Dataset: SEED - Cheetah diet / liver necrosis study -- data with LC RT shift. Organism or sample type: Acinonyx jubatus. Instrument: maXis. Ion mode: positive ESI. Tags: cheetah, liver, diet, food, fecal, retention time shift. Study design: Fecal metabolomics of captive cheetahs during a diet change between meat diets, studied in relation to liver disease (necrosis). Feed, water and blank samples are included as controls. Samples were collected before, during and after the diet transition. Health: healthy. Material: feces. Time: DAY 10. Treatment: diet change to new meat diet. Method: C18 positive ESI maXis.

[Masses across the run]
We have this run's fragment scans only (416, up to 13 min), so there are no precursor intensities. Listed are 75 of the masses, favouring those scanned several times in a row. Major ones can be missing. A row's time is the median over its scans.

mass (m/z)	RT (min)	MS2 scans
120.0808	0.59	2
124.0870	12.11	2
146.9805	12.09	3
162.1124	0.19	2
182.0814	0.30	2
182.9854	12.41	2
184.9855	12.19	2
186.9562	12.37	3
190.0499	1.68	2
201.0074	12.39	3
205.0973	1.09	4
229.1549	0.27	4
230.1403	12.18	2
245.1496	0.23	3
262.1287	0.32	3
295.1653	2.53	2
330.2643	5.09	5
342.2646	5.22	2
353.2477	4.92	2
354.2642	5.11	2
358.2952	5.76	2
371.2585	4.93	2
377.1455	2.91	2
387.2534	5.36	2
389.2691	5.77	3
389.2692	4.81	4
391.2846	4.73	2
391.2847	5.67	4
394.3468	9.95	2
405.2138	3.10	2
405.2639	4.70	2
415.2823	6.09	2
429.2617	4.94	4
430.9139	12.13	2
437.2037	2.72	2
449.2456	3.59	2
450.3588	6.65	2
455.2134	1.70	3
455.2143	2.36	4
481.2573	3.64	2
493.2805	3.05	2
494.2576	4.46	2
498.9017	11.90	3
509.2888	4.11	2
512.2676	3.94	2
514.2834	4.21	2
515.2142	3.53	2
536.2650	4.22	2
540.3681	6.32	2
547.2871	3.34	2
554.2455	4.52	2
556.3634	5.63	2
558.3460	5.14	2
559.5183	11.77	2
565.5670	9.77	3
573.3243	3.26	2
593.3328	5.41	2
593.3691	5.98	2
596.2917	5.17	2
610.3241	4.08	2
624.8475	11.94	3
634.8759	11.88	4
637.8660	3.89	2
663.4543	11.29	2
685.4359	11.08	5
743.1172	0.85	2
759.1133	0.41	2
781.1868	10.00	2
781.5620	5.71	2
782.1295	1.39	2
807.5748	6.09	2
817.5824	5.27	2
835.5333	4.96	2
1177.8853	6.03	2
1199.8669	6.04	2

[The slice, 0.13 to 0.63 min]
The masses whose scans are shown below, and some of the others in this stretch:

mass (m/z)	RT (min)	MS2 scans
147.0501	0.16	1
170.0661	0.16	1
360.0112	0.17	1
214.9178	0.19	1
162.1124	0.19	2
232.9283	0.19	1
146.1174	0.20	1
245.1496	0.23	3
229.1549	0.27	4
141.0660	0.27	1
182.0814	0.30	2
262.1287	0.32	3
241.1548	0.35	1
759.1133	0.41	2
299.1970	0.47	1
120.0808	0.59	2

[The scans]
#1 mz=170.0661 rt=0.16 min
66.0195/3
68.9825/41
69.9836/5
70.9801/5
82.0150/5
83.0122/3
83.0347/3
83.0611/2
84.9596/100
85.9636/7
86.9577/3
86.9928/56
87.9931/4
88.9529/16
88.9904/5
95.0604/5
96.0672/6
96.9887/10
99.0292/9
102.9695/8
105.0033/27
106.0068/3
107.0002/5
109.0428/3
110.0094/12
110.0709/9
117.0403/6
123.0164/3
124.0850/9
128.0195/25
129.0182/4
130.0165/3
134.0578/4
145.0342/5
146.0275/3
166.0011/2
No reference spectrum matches. Formula: undetermined. Neutral losses: C3H6 to 128.0195.

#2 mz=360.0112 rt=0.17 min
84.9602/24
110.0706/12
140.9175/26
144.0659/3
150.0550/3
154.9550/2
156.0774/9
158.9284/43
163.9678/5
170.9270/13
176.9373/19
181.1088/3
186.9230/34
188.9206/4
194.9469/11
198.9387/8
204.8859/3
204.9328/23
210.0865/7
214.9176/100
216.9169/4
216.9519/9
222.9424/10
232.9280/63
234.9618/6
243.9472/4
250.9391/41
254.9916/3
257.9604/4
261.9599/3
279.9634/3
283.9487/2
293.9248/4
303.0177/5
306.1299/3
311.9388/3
Reads as inorganic or metal-containing ion.

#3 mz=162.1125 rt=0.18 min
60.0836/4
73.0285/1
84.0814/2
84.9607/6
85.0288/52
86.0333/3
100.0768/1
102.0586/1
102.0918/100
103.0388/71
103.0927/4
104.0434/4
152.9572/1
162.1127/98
Ion formula C7H16NO3+; adduct and structure open.
Fragment ions: 85.0288 = C4H5O2+ | 102.0918 = C5H12NO+ (C2H4O2 lost) | 103.0388 = C4H7O3+ (C3H9N lost) | 162.1127 = precursor

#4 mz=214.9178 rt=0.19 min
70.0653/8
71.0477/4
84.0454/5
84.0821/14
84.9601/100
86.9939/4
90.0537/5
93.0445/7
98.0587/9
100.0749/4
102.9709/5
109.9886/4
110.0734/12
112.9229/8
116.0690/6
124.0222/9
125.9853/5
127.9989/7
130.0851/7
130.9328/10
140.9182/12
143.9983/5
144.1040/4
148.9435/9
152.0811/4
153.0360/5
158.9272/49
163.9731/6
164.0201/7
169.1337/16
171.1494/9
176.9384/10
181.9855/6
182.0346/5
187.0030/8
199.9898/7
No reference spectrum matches. Formula: undetermined. Neutral losses: C2H2O3 to 140.9182.

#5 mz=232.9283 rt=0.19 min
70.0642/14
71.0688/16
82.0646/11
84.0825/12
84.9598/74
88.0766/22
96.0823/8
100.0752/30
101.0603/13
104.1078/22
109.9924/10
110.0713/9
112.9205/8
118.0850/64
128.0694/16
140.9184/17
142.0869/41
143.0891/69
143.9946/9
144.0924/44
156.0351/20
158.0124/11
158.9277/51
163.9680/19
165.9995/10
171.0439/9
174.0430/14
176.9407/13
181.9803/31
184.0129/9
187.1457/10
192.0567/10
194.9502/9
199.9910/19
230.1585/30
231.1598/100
Reads as inorganic or metal-containing ion. A better scan would help confirm this.

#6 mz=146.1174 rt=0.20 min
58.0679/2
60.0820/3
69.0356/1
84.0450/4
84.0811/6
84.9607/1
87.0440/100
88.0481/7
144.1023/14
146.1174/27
Tentatively Acetylcholine, CC(=O)OCC[N+](C)(C)C (C7H16NO2, [M]+).
Possible structures for C7H16NO2 [M]+ (probability): Acetylcholine, CC(=O)OCC[N+](C)(C)C, p=0.57 | Deoxycarnitine, C[N+](C)(C)CCCC(=O)O, p=0.09 | not listed, p=0.34
Fragment ions: 84.0450 = C4H6NO+ | 84.0811 = C5H10N+ (C2H6O2 lost) | 87.0440 = C4H7O2+ (C3H9N lost) | 146.1174 = precursor

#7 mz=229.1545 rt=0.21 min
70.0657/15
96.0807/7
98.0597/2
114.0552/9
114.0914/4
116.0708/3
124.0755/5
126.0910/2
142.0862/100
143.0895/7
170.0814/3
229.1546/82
Tentatively Tmap, CC(C(=O)N1CCCC1C(=O)[O-])[N+](C)(C)C (C11H21N2O3, [M]+).
Possible structures (probability): Tmap, CC(C(=O)N1CCCC1C(=O)[O-])[N+](C)(C)C as [M]+, p=0.69 | C[N+](C)(C)CCC(=O)N1CCCC1C(=O)O as [M]+ (in silico), p=0.03 | not listed, p=0.28
Fragment ions: 70.0657 = C4H8N+ (C7H13NO3 lost) | 96.0807 = C6H10N+ (C5H11NO3 lost) | 114.0552 = C5H8NO2+ (C6H13NO lost) | 114.0914 = C6H12NO+ (C5H9NO2 lost) | 124.0755 = C7H10NO+ (C4H11NO2 lost) | 142.0862 = C7H12NO2+ (C4H9NO lost) | 229.1546 = precursor

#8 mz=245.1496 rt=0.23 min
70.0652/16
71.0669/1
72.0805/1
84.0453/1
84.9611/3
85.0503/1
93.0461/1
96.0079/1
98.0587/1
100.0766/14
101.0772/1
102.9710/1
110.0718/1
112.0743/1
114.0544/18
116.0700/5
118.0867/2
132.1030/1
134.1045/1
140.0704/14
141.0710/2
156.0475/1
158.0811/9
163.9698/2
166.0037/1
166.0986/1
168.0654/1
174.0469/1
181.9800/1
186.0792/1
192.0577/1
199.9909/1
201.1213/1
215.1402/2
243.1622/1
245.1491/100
Ion C11H21N2O4+, likely [M]+ of C11H21N2O4; structure open. Class: Carboxylic acids and derivatives.
Possible structures for C11H21N2O4 [M]+ (probability): C[N+](C)(C)C(CO)C(=O)N1CCCC1C(=O)O (in silico), p=0.18 | not listed, p=0.82
Fragment ions: 70.0652 = C4H8N+ (C7H13NO4 lost) | 72.0805 = C4H10N+ (C7H11NO4 lost) | 84.0453 = C4H6NO+ (C7H15NO3 lost) | 100.0766 = C5H10NO+ (C6H11NO3 lost) | 114.0544 = C5H8NO2+ (C6H13NO2 lost) | 116.0700 = C5H10NO2+ (C6H11NO2 lost) | 118.0867 = C5H12NO2+ (C6H9NO2 lost) | 140.0704 = C7H10NO2+ (C4H11NO2 lost) | 158.0811 = C7H12NO3+ (C4H9NO lost) | 245.1491 = precursor

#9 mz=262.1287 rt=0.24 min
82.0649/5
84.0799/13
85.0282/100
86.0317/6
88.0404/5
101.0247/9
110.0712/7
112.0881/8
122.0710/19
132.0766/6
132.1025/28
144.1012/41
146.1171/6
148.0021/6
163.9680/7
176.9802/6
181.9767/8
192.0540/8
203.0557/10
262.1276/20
Level 3: CAR 4:1;O2 | C11H19NO6 | [M+H]+.
Fragment ions: 82.0649 = C5H8N+ (C6H12O6 lost) | 84.0799 = C5H10N+ (C6H10O6 lost) | 85.0282 = C4H5O2+ (C7H15NO4 lost) | 132.1025 = C6H14NO2+ (C5H6O4 lost) | 144.1012 = C7H14NO2+ (C4H6O4 lost) | 146.1171 = C7H16NO2+ (C4H4O4 lost) | 203.0557 = C8H11O6+ (C3H9N lost) | 262.1276 = precursor

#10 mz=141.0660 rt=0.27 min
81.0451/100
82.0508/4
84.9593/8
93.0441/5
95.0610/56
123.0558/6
Likely imidazole propionate, O=C(O)CCc1c[nH]cn1 (C6H8N2O2, [M+H]+). Class: Azoles.
Possible structures for C6H8N2O2 [M+H]+ (probability): imidazole propionate, O=C(O)CCc1c[nH]cn1, p=0.71 | not listed, p=0.29
Fragment ions: 81.0451 = C4H5N2+ from *Cc1c[nH]cn1 | 93.0441 = C5H5N2+ (CH4O2 lost) | 95.0610 = C5H7N2+ (CH2O2 lost) | 123.0558 = C6H7N2O+ (H2O lost)

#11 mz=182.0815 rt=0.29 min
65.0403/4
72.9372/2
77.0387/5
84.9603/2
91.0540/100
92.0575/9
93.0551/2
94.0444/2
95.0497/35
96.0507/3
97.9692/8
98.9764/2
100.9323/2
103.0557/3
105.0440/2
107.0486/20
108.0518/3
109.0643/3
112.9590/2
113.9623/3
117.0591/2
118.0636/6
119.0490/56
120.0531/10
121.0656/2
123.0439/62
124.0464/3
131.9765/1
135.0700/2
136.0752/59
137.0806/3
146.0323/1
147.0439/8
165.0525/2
Putatively Tyrosine (C9H11NO3, [M+H]+): NC(Cc1ccc(O)cc1)C(=O)O. (Organic acids and derivatives / Carboxylic acids and derivatives).
Fragment ions: 77.0387 = C6H5+ phenyl | 91.0540 = C7H7+ benzyl/tropylium | 95.0497 = C6H7O+ from *c1ccc(O)cc1 | 107.0486 = C7H7O+ hydroxybenzyl | 109.0643 = C7H9O+ from *Cc1ccc(O)cc1 | 119.0490 = C8H7O+ (CH5NO2 lost) | 121.0656 = C8H9O+ (CH3NO2 lost) | 123.0439 = C7H7O2+ (C2H5NO lost) | 136.0752 = C8H10NO+ tyrosine immonium | 147.0439 = C9H7O2+ (H2O + NH3 lost)

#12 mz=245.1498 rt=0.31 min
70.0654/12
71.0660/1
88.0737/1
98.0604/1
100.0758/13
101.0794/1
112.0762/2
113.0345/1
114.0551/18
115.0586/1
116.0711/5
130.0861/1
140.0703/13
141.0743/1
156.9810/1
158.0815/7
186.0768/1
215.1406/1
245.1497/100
Ion C11H21N2O4+, likely [M]+ of C11H21N2O4; structure open. Class: Carboxylic acids and derivatives.
Possible structures for C11H21N2O4 [M]+ (probability): C[N+](C)(C)C(CO)C(=O)N1CCCC1C(=O)O (in silico), p=0.18 | not listed, p=0.82
Fragment ions: 70.0654 = C4H8N+ (C7H13NO4 lost) | 98.0604 = C5H8NO+ (C6H13NO3 lost) | 100.0758 = C5H10NO+ (C6H11NO3 lost) | 112.0762 = C6H10NO+ (C5H11NO3 lost) | 113.0345 = C4H5N2O2+ (C7H16O2 lost) | 114.0551 = C5H8NO2+ (C6H13NO2 lost) | 116.0711 = C5H10NO2+ (C6H11NO2 lost) | 140.0703 = C7H10NO2+ (C4H11NO2 lost) | 158.0815 = C7H12NO3+ (C4H9NO lost) | 186.0768 = C8H12NO4+ (C3H9N lost) | 245.1497 = precursor

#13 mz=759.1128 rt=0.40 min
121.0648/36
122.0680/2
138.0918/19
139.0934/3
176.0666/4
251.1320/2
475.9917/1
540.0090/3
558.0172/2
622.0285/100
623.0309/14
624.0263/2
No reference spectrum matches. Formula: undetermined. Fragments with one fitting formula: 138.0918 C8H12NO+, 121.0648 C8H9O+.

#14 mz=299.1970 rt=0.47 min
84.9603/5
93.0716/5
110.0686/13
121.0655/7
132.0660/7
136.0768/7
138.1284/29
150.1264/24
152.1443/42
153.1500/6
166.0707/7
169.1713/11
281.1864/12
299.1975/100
Tentative composition C15H27N2O4+. A better scan would help confirm this.
Possible structures for C15H26N2O4 [M+H]+ (probability): O=C(O)CCC(NCC1CCCN2CCCCC12)C(=O)O (in silico), p=0.11 | not listed, p=0.89
Fragment ions: 121.0655 = C8H9O+ (C7H18N2O3 lost) | 132.0660 = C5H10NO3+ (C10H17NO lost) | 138.1284 = C9H16N+ (C6H11NO4 lost) | 152.1443 = C10H18N+ (C5H9NO4 lost) | 281.1864 = C15H25N2O3+ (H2O lost) | 299.1975 = precursor

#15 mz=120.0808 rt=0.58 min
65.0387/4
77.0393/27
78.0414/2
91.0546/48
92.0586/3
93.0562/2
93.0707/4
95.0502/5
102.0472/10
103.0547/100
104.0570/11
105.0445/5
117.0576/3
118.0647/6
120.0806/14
Ion formula C8H10N+; adduct and structure open.
Fragment ions: 65.0387 = C5H5+ (C3H5N lost) | 77.0393 = C6H5+ (C2H5N lost) | 91.0546 = C7H7+ (CH3N lost) | 103.0547 = C8H7+ (NH3 lost) | 120.0806 = precursor

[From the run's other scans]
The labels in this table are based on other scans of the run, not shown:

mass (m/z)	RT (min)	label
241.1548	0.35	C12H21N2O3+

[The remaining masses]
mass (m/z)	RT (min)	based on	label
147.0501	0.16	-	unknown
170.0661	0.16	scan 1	unknown
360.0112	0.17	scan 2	probably an inorganic or metal-containing ion
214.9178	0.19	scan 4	unknown
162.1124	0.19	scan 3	C7H16NO3+
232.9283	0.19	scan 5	probably an inorganic or metal-containing ion
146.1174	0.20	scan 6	tentatively Acetylcholine, C7H16NO2 [M]+
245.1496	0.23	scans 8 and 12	probably C11H21N2O4 [M]+
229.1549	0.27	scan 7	tentatively Tmap, C11H21N2O3 [M]+
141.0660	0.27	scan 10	likely imidazole propionate, C6H8N2O2 [M+H]+
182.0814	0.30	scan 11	putatively Tyrosine, C9H11NO3 [M+H]+
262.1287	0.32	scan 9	CAR 4:1;O2, C11H19NO6 [M+H]+
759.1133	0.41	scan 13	unknown
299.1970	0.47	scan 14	tentatively C15H27N2O4+
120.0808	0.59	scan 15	C8H10N+